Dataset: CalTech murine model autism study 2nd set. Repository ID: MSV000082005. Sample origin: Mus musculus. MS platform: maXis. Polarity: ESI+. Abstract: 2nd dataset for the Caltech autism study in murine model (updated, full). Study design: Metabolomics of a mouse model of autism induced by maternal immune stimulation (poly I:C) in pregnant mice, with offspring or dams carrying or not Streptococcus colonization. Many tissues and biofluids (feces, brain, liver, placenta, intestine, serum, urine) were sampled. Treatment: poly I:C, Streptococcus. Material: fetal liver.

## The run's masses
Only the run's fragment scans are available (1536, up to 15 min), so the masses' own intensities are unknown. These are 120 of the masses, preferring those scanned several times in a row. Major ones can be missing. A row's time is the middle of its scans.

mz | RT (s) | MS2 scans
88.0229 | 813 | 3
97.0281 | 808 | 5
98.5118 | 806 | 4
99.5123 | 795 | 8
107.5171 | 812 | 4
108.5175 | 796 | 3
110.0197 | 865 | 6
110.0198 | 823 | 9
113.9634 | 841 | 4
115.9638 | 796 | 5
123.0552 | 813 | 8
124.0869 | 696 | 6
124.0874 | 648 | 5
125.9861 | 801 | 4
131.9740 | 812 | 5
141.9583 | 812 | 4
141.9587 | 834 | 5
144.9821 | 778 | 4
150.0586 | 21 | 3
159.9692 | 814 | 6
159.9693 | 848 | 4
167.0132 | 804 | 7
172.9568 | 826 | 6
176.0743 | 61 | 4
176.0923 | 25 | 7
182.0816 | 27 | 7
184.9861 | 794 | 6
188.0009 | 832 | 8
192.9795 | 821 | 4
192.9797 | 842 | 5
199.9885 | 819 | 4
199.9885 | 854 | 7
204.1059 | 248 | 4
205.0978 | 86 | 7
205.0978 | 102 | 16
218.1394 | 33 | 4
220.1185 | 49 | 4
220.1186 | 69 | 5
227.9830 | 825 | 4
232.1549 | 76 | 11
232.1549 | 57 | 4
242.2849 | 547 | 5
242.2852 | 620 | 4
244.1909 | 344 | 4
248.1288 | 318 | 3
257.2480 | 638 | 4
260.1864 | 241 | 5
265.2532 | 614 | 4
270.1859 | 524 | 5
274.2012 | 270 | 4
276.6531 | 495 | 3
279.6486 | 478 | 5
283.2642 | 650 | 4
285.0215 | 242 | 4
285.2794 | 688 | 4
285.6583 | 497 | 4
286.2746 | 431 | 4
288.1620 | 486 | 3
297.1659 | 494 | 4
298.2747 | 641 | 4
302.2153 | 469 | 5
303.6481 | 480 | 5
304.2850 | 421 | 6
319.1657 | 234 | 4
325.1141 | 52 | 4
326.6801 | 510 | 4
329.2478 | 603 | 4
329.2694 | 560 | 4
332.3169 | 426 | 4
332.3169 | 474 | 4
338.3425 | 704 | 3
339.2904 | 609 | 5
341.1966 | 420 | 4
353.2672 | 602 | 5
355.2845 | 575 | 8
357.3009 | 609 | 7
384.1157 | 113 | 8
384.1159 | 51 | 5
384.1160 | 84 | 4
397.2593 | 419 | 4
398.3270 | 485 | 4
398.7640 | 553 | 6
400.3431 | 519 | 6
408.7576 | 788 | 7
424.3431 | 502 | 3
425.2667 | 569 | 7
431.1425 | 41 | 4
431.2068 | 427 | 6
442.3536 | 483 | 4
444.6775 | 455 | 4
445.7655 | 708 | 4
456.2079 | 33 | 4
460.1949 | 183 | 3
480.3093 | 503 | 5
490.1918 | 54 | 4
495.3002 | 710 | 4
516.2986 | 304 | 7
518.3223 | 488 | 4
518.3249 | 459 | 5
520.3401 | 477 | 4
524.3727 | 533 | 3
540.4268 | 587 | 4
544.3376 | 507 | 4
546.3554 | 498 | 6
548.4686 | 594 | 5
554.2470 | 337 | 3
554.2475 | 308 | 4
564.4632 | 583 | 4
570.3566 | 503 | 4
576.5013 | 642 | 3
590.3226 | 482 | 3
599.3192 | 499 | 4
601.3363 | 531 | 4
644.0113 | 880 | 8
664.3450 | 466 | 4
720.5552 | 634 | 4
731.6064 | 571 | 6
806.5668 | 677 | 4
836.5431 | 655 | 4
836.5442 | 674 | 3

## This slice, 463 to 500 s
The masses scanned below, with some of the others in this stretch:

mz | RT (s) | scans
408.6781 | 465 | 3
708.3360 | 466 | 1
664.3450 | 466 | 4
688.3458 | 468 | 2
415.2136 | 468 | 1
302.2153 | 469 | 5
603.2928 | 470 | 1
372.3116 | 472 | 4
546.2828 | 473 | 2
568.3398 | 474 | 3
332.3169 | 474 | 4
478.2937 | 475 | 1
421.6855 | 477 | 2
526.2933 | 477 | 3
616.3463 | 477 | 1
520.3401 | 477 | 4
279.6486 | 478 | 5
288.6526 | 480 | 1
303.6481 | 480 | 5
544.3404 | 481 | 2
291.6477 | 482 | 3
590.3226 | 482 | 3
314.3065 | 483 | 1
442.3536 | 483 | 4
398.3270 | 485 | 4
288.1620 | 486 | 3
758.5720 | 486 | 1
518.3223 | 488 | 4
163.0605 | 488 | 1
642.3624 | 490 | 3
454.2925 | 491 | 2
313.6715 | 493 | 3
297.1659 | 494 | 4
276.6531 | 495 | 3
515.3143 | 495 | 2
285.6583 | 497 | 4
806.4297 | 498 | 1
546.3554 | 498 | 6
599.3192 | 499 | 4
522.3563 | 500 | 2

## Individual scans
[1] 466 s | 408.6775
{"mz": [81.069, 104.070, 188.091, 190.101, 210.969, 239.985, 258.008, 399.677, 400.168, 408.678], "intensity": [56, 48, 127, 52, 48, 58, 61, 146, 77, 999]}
By mass alone: 104.070 C4H10NO2+. Formula: undetermined. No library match.

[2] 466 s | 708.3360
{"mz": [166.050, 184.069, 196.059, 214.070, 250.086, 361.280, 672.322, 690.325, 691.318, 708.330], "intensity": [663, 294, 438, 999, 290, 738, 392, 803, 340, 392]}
Neutral losses: H2O to 690.325. Formula: undetermined. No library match.

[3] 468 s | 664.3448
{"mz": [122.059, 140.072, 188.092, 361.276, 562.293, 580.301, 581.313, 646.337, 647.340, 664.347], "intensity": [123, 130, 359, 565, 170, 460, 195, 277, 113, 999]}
C31H55NO12P+; most likely C31H54NO12P as [M+H]+. No structure assigned. Confidence 0.78.
Annotated peaks: 122.059 = C7H8NO+; 188.092 = C8H14NO4+; 361.276 = C26H35N+•; 562.293 = C30H45NO7P+; 580.301 = C30H47NO8P+; 581.313 = C30H48NO8P+•; 646.337 = C31H53NO11P+ (loss of H2O); 664.347 = C31H55NO12P+ precursor
Possible structures for C31H54NO12P [M+H]+ (probability): CCCCCC=CCC=CCC=CCC=CCCCC(=O)OC(CO)COP(=O)(O)OCCNCC1(O)OCC(O)C(O)C1O (in silico) (0.13); CCCCCC=CCC=CCC=CCC=CCCCC(=O)OCC(O)COP(=O)(O)OCCNCC1(O)OCC(O)C(O)C1O (in silico) (0.06); something else (0.81)

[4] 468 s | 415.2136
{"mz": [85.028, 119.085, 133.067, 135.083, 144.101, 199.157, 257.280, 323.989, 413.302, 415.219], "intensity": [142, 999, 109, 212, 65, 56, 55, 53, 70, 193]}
C24H31O6+; most likely C24H30O6 as [M+H]+. No structure assigned. This scan alone may not settle the call. Confidence 0.73.
Annotated peaks: 85.028 = C4H5O2+; 119.085 = C9H11+
Possible structures for C24H30O6 [M+H]+ (probability): Dimethyldibenzylidene sorbitol, Cc1ccc(C2OC3COC(c4ccc(C)c(C)c4)OC3C(C(O)CO)O2)cc1C (0.12); CCc1ccc(C2OC3COC(c4ccc(CC)cc4)OC3C(C(O)CO)O2)cc1 (0.05); Cc1ccc(C2OC3COC(c4ccc(C)cc4C)OC3C(C(O)CO)O2)c(C)c1 (0.03); something else (0.80)

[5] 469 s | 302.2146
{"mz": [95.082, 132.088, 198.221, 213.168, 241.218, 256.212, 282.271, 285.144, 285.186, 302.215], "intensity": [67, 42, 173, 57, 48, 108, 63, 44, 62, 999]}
Best ion formula, uncertain: C16H32NO2S+. This scan alone may not settle the call.

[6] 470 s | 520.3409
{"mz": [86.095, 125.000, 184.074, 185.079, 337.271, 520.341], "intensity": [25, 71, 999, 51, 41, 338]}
Probably LPC 18:2, C26H50NO7P, as [M+H]+. Confidence 0.84.
Annotated peaks: 125.000 = C2H6O4P+; 184.074 = C5H15NO4P+; 337.271 = C21H37O3+; 520.341 = C26H51NO7P+ precursor

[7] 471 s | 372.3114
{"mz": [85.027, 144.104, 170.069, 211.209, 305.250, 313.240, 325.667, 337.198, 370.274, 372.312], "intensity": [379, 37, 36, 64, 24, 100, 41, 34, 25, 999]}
Ion formula C21H42NO4+; adduct and structure open. Confidence 0.98.
Annotated peaks: 85.027 = C4H5O2+; 372.312 = C21H42NO4+ precursor

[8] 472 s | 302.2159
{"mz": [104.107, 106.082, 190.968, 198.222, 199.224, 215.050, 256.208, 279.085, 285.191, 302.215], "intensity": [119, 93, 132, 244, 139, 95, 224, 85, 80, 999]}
Best ion formula, uncertain: C16H32NO2S+. This scan alone may not settle the call.

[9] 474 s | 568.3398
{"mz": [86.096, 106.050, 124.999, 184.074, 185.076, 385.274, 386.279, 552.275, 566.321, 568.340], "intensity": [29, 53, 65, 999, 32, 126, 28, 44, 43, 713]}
C30H50NO7P, [M+H]+: LPC 22:6 or an isomer (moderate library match).
Annotated peaks: 86.096 = C5H12N+; 124.999 = C2H6O4P+; 184.074 = C5H15NO4P+; 568.340 = C30H51NO7P+ precursor

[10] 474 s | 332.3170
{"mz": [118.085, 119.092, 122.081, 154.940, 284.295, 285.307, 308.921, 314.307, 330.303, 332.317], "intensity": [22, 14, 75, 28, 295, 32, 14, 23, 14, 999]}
Best ion formula, uncertain: C19H42NO3+. Confidence 0.72.
Annotated peaks: 122.081 = C4H12NO3+; 284.295 = C18H38NO+ (loss of CH4O2); 314.307 = C19H40NO2+ (loss of H2O); 332.317 = C19H42NO3+ precursor

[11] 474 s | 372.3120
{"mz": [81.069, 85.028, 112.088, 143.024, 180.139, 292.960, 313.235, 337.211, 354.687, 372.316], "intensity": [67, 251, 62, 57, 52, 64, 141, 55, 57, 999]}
By mass alone: 85.028 C4H5O2+, 81.069 C6H9+. Formula candidates: C21H42NO4+ 0.24. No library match.

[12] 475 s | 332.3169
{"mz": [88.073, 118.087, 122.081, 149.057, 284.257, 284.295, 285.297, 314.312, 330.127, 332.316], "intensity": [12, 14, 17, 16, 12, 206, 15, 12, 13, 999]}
Ion formula C19H42NO3+; adduct and structure open. This scan alone may not settle the call. Confidence 0.91.
Annotated peaks: 118.087 = C5H12NO2+; 122.081 = C4H12NO3+; 284.257 = C17H34NO2+; 284.295 = C18H38NO+ (loss of CH4O2); 332.316 = C19H42NO3+ precursor

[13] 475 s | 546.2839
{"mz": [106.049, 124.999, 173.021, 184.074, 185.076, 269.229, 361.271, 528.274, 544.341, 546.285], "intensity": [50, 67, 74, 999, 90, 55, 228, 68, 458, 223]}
Probably LPS 20:4, C26H44NO9P, as [M+H]+. Confidence 0.89.
Annotated peaks: 106.049 = C3H8NO3+; 124.999 = C2H6O4P+; 173.021 = C3H10O6P+; 361.271 = C23H37O3+; 528.274 = C26H43NO8P+ (loss of H2O); 546.285 = C26H45NO9P+ precursor

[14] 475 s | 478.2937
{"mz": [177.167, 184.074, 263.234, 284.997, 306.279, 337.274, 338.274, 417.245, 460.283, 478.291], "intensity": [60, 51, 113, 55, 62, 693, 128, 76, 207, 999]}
Ion formula C23H45NO7P+; adduct and structure open. Confidence 0.99.
Annotated peaks: 306.279 = C20H36NO+; 337.274 = C21H37O3+; 460.283 = C23H43NO6P+ (loss of H2O); 478.291 = C23H45NO7P+ precursor

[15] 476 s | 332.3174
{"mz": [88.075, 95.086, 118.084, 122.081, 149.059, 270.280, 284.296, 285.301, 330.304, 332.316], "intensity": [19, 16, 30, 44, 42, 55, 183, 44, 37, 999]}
Ion formula C19H42NO3+; adduct and structure open. This scan alone may not settle the call.

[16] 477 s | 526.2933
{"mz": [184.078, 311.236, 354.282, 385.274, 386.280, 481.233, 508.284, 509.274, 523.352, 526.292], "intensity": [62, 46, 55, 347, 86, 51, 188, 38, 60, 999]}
Best ion formula, uncertain: C27H45NO7P+. Confidence 0.86.
Annotated peaks: 385.274 = C25H37O3+; 481.233 = C25H38O7P+ (loss of C2H7N); 508.284 = C27H43NO6P+ (loss of H2O); 526.292 = C27H45NO7P+ precursor

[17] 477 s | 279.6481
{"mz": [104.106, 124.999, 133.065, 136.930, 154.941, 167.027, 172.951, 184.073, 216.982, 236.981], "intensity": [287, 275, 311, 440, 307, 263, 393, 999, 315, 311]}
Formula: undetermined. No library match.

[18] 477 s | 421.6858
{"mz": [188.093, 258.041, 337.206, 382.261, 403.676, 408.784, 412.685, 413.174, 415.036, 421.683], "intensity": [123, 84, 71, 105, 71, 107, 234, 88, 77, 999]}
Neutral losses: H2O to 403.676. Formula: undetermined. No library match.

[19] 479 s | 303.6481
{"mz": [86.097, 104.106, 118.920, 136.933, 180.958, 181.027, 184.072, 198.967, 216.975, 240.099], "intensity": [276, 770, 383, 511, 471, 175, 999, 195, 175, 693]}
By mass alone: 86.097 C5H12N+. Formula: undetermined. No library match.

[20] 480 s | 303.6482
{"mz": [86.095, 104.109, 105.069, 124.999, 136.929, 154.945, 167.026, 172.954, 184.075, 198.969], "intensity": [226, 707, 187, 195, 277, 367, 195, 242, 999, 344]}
Formula: undetermined. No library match.

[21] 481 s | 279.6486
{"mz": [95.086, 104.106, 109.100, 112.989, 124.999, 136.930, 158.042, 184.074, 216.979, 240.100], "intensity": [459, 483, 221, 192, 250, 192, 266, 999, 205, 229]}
Formula: undetermined. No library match.

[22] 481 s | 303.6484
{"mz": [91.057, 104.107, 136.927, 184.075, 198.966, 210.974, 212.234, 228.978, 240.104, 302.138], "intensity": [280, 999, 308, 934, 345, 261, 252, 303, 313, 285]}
Formula: undetermined. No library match.

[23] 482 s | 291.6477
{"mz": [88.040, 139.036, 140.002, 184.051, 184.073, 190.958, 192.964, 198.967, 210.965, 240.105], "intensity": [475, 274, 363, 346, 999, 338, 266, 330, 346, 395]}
By mass alone: 88.040 C3H6NO2+. Formula: undetermined. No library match.

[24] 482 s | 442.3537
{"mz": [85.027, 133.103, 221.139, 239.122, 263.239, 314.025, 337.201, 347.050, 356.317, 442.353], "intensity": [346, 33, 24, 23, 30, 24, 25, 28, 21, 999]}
Best ion formula, uncertain: C25H48NO5+. Confidence 0.79.
Annotated peaks: 85.027 = C4H5O2+; 356.317 = C21H42NO3+ (loss of C4H6O2); 442.353 = C25H48NO5+ precursor

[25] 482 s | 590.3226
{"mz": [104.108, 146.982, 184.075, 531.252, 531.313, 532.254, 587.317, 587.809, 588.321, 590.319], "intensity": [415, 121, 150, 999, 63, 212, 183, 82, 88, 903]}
Ion formula C30H50NNaO7P+; adduct and structure open.

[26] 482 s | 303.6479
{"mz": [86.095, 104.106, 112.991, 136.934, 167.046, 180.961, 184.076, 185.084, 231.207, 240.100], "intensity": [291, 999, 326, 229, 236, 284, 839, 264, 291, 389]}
Formula: undetermined. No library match.

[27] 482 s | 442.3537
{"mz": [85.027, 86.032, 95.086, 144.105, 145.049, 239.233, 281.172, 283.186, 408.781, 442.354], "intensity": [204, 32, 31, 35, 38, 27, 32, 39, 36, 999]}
Ion formula C25H48NO5+; adduct and structure open.

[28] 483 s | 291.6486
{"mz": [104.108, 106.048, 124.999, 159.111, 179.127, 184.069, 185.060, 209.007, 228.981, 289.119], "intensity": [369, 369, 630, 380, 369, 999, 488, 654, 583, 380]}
Formula: undetermined. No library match.

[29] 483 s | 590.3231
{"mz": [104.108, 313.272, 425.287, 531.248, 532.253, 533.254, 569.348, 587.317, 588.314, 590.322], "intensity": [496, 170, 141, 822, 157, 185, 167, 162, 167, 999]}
Probably LPC 22:6, C30H50NO7P, as [M+Na]+.

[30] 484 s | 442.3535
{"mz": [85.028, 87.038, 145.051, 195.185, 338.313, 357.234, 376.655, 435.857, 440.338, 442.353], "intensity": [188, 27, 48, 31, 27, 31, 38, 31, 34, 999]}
Best ion formula, uncertain: C25H48NO5+.

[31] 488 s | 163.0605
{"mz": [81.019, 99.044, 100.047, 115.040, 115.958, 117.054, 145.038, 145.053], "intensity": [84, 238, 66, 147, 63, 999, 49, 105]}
Best ion formula, uncertain: C6H11O5+. The call may need more than this one scan. Confidence 0.79.
Annotated peaks: 99.044 = C5H7O2+ (loss of CH2O2 + H2O); 115.040 = C5H7O3+ (loss of CH4O2); 117.054 = C5H9O3+ (loss of CH2O2)

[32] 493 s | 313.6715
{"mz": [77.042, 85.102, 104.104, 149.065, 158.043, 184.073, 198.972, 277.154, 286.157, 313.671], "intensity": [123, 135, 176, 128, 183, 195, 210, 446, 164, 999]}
By mass alone: 85.102 C6H13+. Formula: undetermined. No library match.

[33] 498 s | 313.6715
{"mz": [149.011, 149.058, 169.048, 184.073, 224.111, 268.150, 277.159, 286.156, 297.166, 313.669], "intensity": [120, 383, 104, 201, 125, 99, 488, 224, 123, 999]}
Formula: undetermined. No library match.

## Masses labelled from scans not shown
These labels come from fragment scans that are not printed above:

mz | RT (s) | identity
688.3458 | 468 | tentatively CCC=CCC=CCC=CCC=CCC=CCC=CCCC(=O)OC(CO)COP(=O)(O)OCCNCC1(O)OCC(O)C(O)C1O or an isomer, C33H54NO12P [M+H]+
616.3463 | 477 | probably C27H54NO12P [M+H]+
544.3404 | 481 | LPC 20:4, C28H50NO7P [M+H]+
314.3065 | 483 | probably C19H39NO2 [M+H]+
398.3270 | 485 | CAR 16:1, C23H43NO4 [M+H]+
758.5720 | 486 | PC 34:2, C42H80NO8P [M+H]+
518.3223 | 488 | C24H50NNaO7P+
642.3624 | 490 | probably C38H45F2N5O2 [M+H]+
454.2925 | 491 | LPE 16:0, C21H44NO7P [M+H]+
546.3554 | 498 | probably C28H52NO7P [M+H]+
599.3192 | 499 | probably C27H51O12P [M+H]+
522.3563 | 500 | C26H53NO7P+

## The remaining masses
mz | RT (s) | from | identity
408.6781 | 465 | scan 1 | unknown
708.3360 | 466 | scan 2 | unknown
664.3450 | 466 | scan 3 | probably C31H54NO12P [M+H]+
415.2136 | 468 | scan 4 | probably C24H30O6 [M+H]+
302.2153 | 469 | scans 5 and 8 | tentatively C16H32NO2S+
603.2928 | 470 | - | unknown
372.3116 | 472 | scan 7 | C21H42NO4+
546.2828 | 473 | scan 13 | likely LPS 20:4, C26H44NO9P [M+H]+
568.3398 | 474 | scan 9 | tentatively LPC 22:6 or an isomer, C30H50NO7P [M+H]+
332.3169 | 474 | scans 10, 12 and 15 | tentatively C19H42NO3+
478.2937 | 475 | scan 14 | C23H45NO7P+
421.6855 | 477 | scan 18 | unknown
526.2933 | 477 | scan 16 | tentatively C27H45NO7P+
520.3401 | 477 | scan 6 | likely LPC 18:2, C26H50NO7P [M+H]+
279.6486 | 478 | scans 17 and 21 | unknown
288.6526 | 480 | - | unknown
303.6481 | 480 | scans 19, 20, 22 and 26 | unknown
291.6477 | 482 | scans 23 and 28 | unknown
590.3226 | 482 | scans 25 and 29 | likely LPC 22:6, C30H50NO7P [M+Na]+
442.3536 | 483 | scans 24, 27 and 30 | tentatively C25H48NO5+
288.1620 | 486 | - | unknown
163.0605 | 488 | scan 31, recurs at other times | tentatively C6H11O5+ (perhaps background, or a peak's tail)
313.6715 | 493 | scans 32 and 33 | unknown
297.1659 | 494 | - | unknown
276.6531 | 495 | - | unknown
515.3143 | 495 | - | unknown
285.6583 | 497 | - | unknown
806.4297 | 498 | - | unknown